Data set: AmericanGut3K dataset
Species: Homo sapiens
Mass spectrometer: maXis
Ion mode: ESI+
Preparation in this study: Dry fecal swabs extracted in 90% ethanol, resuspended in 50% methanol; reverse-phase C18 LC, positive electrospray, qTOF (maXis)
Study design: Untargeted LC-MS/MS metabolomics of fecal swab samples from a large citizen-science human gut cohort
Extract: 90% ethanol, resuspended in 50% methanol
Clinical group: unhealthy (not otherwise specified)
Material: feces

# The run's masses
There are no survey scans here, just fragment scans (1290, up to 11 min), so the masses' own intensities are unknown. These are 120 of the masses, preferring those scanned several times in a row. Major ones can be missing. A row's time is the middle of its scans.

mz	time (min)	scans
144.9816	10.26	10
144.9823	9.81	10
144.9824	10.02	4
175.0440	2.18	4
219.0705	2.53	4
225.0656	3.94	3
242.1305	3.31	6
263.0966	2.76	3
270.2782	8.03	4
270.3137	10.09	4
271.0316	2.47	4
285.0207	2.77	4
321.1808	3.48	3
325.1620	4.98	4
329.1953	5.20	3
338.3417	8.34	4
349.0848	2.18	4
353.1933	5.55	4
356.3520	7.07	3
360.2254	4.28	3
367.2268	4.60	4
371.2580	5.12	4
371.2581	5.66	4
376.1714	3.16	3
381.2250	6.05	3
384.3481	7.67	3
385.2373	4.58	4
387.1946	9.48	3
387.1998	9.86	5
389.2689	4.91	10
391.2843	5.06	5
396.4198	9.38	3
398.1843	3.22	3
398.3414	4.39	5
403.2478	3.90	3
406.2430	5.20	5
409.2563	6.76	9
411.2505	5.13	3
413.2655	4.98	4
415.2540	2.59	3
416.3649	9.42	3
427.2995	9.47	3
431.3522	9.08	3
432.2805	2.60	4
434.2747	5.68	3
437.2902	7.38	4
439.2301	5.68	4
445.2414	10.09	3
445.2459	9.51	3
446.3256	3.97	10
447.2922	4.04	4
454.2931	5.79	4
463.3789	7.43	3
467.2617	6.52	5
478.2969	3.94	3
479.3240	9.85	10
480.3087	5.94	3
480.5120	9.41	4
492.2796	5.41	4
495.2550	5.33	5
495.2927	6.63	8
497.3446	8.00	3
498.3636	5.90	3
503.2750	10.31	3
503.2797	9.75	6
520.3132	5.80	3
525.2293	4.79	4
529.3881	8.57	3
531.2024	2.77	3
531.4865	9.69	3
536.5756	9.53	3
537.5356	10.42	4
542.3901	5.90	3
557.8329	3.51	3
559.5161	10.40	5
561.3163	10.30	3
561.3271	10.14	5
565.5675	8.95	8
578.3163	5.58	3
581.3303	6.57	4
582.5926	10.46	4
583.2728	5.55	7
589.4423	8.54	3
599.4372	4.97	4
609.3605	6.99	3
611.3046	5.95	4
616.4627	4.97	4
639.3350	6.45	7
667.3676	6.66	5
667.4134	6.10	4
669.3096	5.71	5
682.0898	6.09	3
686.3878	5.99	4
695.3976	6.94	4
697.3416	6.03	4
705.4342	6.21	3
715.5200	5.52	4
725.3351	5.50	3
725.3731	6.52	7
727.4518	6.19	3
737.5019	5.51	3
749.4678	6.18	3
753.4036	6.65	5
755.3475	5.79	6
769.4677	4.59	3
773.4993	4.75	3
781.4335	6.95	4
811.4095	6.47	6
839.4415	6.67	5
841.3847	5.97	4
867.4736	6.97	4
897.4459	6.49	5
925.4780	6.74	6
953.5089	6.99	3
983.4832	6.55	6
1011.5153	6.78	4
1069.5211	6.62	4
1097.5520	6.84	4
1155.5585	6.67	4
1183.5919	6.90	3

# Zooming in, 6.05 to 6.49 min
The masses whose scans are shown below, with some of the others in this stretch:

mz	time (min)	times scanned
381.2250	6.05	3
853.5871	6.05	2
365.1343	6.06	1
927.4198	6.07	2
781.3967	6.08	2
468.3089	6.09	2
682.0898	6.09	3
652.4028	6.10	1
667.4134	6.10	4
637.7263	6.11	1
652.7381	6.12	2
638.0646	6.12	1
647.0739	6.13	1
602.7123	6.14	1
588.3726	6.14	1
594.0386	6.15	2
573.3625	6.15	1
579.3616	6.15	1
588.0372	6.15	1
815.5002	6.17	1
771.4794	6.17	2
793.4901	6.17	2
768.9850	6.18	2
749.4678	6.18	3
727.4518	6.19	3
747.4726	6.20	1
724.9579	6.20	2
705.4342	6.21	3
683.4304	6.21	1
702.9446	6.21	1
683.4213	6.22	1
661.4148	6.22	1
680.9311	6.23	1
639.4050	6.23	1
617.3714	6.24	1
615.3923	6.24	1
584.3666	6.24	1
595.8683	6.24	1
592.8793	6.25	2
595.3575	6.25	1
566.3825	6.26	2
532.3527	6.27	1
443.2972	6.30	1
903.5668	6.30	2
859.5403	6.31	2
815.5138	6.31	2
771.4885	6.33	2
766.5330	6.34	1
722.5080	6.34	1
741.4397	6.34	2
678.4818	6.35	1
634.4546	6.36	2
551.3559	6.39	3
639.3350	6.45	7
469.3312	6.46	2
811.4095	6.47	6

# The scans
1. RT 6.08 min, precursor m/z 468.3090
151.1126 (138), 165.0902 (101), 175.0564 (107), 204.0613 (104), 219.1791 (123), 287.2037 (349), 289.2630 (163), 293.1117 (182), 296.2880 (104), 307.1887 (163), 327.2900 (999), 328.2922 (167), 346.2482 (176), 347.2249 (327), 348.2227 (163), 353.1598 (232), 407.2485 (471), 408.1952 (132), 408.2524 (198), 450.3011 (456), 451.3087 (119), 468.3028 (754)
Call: Fragments are those of a lysophosphatidylethanolamine. Mass fits LPE 17:0, C22H46NO7P, as [M+H]+.
Assigned peaks:
  m/z 468.3028 C22H47NO7P+ precursor
  m/z 346.2482 C18H37NO3P+
  m/z 327.2900 C20H39O3+
  m/z 165.0902 C10H13O2+

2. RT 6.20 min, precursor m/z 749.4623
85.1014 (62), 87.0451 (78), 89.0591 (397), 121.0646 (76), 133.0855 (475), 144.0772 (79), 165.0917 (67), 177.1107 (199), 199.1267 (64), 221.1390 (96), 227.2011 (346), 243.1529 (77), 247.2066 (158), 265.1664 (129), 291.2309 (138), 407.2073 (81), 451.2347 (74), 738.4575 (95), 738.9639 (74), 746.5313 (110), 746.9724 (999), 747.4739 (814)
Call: By mass alone: 165.0917 C10H13O2+, 89.0591 C4H9O2+, 85.1014 C6H13+.

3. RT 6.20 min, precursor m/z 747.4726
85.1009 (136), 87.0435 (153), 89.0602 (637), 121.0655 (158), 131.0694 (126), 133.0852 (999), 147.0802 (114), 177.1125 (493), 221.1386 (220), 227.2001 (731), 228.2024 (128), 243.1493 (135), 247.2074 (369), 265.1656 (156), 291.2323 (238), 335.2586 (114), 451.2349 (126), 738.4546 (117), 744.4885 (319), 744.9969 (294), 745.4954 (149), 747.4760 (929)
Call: By mass alone: 121.0655 C8H9O+, 89.0602 C4H9O2+, 87.0435 C4H7O2+, 85.1009 C6H13+.

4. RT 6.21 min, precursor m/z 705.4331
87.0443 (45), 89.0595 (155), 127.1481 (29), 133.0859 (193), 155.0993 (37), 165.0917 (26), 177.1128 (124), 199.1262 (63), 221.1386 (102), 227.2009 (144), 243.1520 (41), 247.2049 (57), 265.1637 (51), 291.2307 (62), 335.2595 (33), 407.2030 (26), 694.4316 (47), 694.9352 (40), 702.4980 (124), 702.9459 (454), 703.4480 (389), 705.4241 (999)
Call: By mass alone: 165.0917 C10H13O2+, 133.0859 C6H13O3+, 127.1481 C9H19+, 89.0595 C4H9O2+, 87.0443 C4H7O2+.

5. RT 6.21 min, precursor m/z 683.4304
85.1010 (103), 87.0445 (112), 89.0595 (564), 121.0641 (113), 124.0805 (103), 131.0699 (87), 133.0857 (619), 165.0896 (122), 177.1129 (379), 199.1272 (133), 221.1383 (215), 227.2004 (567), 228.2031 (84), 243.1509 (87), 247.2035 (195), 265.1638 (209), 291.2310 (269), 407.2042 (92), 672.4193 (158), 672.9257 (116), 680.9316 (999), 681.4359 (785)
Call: By mass alone: 89.0595 C4H9O2+, 87.0445 C4H7O2+, 85.1010 C6H13+.

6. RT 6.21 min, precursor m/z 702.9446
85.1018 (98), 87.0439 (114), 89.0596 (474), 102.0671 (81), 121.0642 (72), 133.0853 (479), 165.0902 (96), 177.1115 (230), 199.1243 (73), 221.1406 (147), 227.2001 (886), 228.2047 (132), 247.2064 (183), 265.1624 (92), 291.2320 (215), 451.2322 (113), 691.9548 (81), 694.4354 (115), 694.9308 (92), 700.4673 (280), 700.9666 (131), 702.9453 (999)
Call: By mass alone: 89.0596 C4H9O2+, 87.0439 C4H7O2+, 85.1018 C6H13+.

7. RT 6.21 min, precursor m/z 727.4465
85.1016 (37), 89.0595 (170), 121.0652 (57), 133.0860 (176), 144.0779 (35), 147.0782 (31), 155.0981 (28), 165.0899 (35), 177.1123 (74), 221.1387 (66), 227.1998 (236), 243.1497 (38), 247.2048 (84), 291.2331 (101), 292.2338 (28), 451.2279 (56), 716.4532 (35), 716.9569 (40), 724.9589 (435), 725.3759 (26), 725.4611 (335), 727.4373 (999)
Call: By mass alone: 133.0860 C6H13O3+, 121.0652 C8H9O+, 89.0595 C4H9O2+, 85.1016 C6H13+.

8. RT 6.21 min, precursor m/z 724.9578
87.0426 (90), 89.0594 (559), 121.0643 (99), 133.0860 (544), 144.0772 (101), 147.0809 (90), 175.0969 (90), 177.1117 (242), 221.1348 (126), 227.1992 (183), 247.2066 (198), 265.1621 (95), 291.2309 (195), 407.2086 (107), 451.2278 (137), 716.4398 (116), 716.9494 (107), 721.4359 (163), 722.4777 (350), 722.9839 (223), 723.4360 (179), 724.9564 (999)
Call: By mass alone: 133.0860 C6H13O3+, 89.0594 C4H9O2+.

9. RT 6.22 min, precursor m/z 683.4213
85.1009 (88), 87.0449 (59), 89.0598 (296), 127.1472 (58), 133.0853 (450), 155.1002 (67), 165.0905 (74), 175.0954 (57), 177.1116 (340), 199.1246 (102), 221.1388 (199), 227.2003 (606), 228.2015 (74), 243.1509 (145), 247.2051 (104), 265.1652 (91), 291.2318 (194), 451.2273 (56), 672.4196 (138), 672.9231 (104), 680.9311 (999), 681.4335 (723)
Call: By mass alone: 127.1472 C9H19+, 89.0598 C4H9O2+, 87.0449 C4H7O2+, 85.1009 C6H13+.

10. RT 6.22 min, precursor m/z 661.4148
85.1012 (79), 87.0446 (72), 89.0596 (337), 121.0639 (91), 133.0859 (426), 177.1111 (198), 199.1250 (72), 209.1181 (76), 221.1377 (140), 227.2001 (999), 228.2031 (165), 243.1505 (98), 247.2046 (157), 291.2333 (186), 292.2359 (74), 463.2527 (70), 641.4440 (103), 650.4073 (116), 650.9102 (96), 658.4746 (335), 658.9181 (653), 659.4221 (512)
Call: By mass alone: 133.0859 C6H13O3+, 89.0596 C4H9O2+, 87.0446 C4H7O2+, 85.1012 C6H13+.

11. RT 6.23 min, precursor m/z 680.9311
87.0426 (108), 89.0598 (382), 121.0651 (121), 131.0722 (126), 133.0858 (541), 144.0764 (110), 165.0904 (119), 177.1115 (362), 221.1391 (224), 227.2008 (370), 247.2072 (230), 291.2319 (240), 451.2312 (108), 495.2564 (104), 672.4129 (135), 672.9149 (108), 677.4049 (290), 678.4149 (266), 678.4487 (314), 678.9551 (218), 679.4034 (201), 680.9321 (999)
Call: By mass alone: 121.0651 C8H9O+, 89.0598 C4H9O2+.

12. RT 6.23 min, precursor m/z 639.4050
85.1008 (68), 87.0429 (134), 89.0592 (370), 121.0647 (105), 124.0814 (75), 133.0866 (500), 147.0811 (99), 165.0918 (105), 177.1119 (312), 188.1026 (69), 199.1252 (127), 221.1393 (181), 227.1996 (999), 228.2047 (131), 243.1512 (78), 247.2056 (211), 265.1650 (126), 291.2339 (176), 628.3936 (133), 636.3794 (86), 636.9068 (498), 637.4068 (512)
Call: Tentatively Nonoxynol-9, CCCCCCCCCc1ccc(OCCOCCOCCOCCOCCOCCOCCOCCOCCO)cc1 (C33H60O10, [M+Na]+).
Assigned peaks:
  m/z 265.1650 C12H25O6+
  m/z 247.2056 C17H27O+
  m/z 227.1996 C14H27O2+
  m/z 221.1393 C10H21O5+
  m/z 177.1119 C8H17O4+
  m/z 147.0811 C10H11O+
  m/z 133.0866 C6H13O3+
  m/z 121.0647 C8H9O+
  m/z 89.0592 C4H9O2+
  m/z 87.0429 C4H7O2+
  m/z 85.1008 C6H13+
Candidates for C33H60O10 [M+Na]+, with the chance of each:
  0.65 Nonoxynol-9, CCCCCCCCCc1ccc(OCCOCCOCCOCCOCCOCCOCCOCCOCCO)cc1
  0.35 something else

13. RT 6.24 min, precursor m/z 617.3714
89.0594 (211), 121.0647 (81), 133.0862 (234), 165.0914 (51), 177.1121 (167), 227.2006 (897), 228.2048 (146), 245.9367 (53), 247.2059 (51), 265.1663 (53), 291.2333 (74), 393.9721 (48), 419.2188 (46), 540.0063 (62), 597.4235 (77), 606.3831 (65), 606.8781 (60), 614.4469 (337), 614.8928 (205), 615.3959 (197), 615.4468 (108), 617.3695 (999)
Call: By mass alone: 165.0914 C10H13O2+, 133.0862 C6H13O3+, 89.0594 C4H9O2+.

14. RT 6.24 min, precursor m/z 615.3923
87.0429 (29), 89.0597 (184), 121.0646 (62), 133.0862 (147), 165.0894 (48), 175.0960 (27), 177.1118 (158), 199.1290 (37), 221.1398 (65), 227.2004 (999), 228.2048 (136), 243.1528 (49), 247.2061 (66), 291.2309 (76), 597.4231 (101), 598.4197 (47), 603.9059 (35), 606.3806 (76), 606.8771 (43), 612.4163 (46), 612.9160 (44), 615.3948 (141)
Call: Tentative composition C29H59O13+.
Assigned peaks:
  m/z 615.3948 C29H59O13+ precursor
  m/z 291.2309 C19H31O2+
  m/z 247.2061 C17H27O+
  m/z 227.2004 C14H27O2+
  m/z 177.1118 C8H17O4+
  m/z 133.0862 C6H13O3+
  m/z 121.0646 C8H9O+
  m/z 89.0597 C4H9O2+

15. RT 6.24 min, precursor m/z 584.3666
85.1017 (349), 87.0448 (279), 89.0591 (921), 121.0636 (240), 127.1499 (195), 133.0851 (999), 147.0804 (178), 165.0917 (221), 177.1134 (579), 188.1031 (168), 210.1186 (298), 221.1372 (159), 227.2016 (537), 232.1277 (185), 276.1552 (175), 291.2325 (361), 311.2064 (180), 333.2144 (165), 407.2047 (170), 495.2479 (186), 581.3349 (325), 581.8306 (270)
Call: By mass alone: 165.0917 C10H13O2+, 89.0591 C4H9O2+, 87.0448 C4H7O2+, 85.1017 C6H13+.

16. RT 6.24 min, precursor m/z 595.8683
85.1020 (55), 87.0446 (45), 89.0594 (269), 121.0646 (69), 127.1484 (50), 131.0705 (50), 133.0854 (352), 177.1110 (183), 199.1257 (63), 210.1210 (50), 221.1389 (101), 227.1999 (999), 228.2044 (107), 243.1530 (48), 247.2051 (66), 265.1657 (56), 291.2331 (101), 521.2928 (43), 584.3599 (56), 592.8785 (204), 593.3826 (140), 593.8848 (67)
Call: By mass alone: 127.1484 C9H19+, 89.0594 C4H9O2+, 85.1020 C6H13+.

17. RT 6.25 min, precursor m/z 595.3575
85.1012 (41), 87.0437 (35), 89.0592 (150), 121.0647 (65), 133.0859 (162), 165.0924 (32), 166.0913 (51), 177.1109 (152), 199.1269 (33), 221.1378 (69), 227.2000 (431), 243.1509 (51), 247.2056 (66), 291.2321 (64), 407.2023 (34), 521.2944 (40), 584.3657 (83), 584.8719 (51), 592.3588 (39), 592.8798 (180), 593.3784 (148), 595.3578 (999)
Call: By mass alone: 133.0859 C6H13O3+, 89.0592 C4H9O2+, 87.0437 C4H7O2+, 85.1012 C6H13+.

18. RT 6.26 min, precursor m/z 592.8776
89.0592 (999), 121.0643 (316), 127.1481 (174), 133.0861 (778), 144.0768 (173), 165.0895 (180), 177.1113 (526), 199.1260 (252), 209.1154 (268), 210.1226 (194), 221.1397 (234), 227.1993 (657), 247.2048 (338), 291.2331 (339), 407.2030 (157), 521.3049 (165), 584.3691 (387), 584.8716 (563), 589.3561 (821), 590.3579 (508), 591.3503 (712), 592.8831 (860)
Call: By mass alone: 133.0861 C6H13O3+, 127.1481 C9H19+, 89.0592 C4H9O2+.

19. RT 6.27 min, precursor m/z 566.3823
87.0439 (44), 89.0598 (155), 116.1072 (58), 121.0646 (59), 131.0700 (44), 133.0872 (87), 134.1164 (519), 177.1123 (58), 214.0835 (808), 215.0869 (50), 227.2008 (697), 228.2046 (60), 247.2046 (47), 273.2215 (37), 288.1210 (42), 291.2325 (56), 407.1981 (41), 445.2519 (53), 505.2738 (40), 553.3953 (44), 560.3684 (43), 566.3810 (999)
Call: By mass alone: 134.1164 C6H16NO2+, 116.1072 C6H14NO+, 89.0598 C4H9O2+, 87.0439 C4H7O2+.

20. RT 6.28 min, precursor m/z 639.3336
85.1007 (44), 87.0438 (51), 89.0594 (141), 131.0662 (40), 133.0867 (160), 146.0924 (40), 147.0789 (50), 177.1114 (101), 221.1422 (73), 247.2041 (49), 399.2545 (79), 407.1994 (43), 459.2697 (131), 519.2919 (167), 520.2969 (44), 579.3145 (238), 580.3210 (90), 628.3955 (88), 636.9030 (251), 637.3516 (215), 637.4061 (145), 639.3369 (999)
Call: Tentative composition C31H52NaO12+. A better scan would help confirm this.

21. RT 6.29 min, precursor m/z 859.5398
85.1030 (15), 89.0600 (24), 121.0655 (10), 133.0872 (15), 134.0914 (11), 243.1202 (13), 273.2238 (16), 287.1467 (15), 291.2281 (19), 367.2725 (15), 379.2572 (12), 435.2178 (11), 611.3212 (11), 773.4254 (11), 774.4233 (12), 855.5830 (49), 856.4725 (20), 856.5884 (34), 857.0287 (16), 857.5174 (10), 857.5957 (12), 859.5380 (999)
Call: Tentative composition C43H80NaO15+. A better scan would help confirm this.

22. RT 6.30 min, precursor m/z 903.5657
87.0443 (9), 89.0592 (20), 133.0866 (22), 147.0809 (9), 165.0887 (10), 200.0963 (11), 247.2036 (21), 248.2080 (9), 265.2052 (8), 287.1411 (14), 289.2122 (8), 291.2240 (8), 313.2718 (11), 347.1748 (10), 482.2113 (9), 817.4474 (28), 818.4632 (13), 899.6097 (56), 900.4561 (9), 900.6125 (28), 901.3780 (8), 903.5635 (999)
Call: Tentative composition C45H84NaO16+. This ion alone may not settle the call.

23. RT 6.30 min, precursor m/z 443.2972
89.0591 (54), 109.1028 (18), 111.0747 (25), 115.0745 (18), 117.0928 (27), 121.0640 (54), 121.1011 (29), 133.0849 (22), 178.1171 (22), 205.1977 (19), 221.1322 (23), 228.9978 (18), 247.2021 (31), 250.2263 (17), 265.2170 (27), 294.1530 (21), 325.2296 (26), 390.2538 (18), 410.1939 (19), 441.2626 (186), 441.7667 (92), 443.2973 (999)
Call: Tentative composition C22H44NaO7+. This ion alone may not settle the call.

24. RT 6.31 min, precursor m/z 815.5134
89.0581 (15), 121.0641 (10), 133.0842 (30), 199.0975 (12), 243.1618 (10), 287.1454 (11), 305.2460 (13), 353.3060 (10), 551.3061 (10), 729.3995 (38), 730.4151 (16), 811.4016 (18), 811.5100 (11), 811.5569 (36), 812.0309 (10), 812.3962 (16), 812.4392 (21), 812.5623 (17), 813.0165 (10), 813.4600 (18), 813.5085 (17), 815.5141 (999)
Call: Tentative composition C41H76NaO14+. This ion alone may not settle the call.

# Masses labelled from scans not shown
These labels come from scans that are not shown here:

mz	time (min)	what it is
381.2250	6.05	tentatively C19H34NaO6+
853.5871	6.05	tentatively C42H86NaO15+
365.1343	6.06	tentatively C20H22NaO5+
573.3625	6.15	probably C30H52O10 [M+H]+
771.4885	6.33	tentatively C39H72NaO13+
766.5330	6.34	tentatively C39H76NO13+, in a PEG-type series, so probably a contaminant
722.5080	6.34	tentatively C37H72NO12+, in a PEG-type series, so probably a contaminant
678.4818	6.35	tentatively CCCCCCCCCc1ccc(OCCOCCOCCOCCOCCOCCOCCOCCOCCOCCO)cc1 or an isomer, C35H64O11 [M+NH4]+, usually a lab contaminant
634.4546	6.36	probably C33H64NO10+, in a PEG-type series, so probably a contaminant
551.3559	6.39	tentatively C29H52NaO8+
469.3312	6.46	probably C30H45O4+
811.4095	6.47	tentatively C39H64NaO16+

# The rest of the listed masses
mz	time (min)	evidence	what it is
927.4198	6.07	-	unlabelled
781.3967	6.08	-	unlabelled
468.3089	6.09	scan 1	LPE 17:0, C22H46NO7P [M+H]+
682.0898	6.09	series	likely a PEG-type polymer or detergent, one of a series 44.026 Da apart in neutral mass
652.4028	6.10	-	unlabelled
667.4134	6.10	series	likely a PEG-type polymer or detergent, one of a series 44.026 Da apart in neutral mass
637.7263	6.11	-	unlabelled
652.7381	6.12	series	likely a PEG-type polymer or detergent, one of a series 44.026 Da apart in neutral mass
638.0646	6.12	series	likely a PEG-type polymer or detergent, one of a series 44.026 Da apart in neutral mass
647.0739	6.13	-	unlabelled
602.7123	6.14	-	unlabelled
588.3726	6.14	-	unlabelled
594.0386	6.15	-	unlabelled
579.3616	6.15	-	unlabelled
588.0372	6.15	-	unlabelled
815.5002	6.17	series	likely a PEG-type polymer or detergent, one of a series 44.026 Da apart in neutral mass
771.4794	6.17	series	likely a PEG-type polymer or detergent, one of a series 44.026 Da apart in neutral mass
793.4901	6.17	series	likely a PEG-type polymer or detergent, one of a series 44.026 Da apart in neutral mass
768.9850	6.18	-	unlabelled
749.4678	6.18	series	likely a PEG-type polymer or detergent, one of a series 44.026 Da apart in neutral mass
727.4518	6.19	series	likely a PEG-type polymer or detergent, one of a series 44.026 Da apart in neutral mass
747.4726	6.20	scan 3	unlabelled
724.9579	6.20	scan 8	unlabelled
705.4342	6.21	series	likely a PEG-type polymer or detergent, one of a series 44.026 Da apart in neutral mass
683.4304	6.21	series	likely a PEG-type polymer or detergent, one of a series 44.026 Da apart in neutral mass
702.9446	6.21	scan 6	unlabelled
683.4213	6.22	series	likely a PEG-type polymer or detergent, one of a series 44.026 Da apart in neutral mass
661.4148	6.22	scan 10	unlabelled
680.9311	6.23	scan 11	unlabelled
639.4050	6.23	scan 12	tentatively Nonoxynol-9, C33H60O10 [M+Na]+, usually a lab contaminant
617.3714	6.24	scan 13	unlabelled
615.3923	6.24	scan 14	tentatively C29H59O13+
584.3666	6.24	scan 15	unlabelled
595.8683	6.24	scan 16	unlabelled
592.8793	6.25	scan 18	unlabelled
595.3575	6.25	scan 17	unlabelled
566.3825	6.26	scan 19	unlabelled
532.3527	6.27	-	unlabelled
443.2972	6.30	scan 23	tentatively C22H44NaO7+
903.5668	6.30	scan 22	tentatively C45H84NaO16+
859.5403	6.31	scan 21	tentatively C43H80NaO15+
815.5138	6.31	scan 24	tentatively C41H76NaO14+
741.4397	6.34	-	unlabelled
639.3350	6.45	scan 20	tentatively C31H52NaO12+